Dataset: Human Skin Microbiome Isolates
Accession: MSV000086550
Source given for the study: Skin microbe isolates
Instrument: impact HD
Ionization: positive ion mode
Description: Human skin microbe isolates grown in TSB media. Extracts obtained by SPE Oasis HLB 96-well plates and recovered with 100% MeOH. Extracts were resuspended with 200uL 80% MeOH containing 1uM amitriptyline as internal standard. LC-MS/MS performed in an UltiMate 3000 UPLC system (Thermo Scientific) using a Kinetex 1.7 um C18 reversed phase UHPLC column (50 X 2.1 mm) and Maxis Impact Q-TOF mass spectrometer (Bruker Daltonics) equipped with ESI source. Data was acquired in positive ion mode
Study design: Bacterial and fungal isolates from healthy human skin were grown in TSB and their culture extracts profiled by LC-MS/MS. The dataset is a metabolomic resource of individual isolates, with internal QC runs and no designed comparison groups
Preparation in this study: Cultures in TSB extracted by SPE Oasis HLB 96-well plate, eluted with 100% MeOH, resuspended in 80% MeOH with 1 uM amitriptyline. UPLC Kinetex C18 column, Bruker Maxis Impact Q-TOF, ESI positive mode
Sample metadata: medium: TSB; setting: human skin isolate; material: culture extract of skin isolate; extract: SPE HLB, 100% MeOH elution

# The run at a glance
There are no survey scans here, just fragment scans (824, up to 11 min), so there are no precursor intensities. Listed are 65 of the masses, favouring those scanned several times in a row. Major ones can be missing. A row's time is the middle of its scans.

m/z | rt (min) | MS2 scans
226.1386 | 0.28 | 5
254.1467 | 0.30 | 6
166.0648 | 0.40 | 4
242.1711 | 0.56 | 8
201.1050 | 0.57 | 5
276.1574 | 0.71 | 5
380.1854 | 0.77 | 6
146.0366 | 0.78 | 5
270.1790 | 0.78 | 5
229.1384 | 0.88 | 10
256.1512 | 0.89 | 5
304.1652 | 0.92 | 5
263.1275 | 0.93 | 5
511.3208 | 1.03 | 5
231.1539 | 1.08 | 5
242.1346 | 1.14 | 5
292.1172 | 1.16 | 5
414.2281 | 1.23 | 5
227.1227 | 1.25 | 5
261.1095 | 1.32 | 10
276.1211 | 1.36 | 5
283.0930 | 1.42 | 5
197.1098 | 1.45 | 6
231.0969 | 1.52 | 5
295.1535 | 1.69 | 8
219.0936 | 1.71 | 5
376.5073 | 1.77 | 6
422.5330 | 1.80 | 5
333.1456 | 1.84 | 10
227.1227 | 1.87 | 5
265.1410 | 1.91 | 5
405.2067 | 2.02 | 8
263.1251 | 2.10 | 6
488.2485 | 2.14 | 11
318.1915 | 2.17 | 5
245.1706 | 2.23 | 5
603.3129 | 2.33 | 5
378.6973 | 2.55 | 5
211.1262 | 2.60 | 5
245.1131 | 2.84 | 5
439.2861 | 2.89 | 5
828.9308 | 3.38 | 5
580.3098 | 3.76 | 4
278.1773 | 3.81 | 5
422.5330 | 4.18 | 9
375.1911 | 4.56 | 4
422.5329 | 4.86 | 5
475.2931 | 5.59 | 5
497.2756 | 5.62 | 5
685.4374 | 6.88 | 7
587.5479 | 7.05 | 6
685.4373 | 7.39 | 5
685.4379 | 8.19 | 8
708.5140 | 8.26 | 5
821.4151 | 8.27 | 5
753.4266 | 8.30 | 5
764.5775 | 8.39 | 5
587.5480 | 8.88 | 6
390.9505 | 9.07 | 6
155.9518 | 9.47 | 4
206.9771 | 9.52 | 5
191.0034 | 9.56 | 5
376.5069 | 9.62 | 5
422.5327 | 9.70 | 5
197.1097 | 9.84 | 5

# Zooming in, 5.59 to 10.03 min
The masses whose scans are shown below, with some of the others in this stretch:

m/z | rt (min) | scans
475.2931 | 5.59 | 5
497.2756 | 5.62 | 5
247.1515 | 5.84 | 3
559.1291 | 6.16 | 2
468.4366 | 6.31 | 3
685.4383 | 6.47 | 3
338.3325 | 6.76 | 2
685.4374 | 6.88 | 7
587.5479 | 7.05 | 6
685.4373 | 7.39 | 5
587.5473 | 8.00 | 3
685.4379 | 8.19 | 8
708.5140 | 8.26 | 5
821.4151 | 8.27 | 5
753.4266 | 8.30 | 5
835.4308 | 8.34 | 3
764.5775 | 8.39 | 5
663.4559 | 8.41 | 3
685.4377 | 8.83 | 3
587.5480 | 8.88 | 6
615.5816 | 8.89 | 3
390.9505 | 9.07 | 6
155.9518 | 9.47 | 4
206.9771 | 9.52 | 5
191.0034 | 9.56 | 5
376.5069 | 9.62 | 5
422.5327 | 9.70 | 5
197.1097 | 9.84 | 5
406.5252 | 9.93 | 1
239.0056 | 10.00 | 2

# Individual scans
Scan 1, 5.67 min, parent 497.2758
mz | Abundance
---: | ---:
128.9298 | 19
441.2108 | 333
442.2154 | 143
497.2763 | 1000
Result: Ion formula probably C26H34N8NaO+. A better scan would help confirm this.
Peaks:
497.2763 = C26H34N8NaO+ precursor
441.2108 = C22H26N8NaO+ (loss of C4H8)

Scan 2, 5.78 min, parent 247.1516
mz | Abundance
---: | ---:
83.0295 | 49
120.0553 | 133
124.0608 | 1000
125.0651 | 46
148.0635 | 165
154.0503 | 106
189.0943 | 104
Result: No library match. Formula: undetermined.

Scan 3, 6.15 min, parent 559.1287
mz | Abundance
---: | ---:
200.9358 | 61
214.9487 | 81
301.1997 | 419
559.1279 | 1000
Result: Ion formula probably C26H25ClN6NaO3S+. A better scan would help confirm this.

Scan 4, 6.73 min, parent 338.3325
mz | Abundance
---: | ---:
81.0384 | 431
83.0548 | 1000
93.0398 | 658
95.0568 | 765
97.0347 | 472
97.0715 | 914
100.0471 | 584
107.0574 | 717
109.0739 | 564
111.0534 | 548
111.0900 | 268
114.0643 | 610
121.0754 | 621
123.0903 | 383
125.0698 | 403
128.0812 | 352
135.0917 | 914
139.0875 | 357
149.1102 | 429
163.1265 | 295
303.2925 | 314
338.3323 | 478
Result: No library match. Formula: undetermined. By mass alone: 135.0917 C8H11N2+.

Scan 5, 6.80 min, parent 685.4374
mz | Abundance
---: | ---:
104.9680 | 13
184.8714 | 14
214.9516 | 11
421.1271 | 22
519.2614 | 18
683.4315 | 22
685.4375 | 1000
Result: Ion formula C42H63NaO4P+; adduct and structure open. Another ion of the same compound would help confirm this.

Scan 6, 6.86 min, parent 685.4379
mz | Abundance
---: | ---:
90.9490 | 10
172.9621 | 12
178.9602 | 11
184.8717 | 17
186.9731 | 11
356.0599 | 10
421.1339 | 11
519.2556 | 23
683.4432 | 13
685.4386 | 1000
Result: Ion formula probably C42H63NaO4P+. Another ion of the same compound would help confirm this.

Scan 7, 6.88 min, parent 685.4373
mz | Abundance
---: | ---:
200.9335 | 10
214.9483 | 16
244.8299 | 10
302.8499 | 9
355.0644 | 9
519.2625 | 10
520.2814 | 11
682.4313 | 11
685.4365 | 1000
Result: Ion formula C42H63NaO4P+; adduct and structure open. Another ion of the same compound would help confirm this.

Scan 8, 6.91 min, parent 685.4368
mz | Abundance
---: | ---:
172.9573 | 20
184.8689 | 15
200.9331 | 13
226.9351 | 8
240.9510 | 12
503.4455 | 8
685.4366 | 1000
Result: Ion formula C42H63NaO4P+; adduct and structure open. Another ion of the same compound would help confirm this.

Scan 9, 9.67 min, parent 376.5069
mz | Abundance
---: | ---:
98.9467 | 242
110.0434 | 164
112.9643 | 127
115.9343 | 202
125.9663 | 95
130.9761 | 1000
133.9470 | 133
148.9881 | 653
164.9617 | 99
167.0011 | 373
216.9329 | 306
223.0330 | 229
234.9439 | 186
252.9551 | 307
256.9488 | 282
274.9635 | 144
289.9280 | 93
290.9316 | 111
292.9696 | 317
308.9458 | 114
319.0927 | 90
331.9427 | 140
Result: Reads as inorganic or metal-containing ion.

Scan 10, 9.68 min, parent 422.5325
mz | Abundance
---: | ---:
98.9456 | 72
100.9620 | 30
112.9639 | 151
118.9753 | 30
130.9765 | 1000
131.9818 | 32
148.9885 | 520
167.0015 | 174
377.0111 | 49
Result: Reads as inorganic or metal-containing ion.

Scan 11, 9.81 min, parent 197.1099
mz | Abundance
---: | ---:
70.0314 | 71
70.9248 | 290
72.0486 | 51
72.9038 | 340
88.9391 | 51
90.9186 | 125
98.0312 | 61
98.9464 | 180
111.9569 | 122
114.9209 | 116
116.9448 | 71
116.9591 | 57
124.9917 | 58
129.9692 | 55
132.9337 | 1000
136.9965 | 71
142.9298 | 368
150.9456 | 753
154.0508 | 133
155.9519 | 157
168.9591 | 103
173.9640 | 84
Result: Reads as inorganic or metal-containing ion. A better scan would help confirm this.

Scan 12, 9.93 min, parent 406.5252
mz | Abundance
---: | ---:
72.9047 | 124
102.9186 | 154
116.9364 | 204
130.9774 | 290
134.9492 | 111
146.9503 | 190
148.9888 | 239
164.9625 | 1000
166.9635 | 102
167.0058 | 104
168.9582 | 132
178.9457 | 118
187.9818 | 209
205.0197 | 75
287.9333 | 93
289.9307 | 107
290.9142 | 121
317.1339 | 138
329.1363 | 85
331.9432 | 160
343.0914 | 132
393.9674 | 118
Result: Reads as inorganic or metal-containing ion.

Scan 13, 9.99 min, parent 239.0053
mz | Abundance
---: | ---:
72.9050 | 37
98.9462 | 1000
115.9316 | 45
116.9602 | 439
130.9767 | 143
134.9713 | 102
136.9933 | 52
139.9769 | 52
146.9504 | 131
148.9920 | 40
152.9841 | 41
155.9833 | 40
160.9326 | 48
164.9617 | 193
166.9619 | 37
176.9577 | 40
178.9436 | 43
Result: Reads as inorganic or metal-containing ion.

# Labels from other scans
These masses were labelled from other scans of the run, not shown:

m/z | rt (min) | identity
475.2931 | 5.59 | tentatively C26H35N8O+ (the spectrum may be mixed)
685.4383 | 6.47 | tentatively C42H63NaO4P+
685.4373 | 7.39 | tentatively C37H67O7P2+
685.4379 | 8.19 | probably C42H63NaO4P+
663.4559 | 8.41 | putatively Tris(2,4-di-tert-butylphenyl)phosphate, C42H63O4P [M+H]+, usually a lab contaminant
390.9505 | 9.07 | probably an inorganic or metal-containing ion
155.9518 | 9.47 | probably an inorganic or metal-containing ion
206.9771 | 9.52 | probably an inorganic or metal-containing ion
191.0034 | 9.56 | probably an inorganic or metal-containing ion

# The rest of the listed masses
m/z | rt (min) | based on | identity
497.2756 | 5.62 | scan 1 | tentatively C26H34N8NaO+
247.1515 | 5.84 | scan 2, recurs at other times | unknown (perhaps background, or a peak's tail)
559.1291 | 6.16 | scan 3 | tentatively C26H25ClN6NaO3S+
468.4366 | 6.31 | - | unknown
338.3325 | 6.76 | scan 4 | unknown
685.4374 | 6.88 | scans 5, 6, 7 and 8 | probably C42H63NaO4P+
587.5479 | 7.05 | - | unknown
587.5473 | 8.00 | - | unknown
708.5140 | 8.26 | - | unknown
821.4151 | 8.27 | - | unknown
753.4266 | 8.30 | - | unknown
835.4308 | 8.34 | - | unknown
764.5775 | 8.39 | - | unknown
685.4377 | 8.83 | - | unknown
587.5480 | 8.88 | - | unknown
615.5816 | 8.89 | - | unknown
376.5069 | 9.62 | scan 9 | probably an inorganic or metal-containing ion
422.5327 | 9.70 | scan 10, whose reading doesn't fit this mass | unknown
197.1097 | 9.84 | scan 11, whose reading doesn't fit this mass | unknown
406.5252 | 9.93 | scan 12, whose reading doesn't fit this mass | unknown
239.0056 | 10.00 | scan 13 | probably an inorganic or metal-containing ion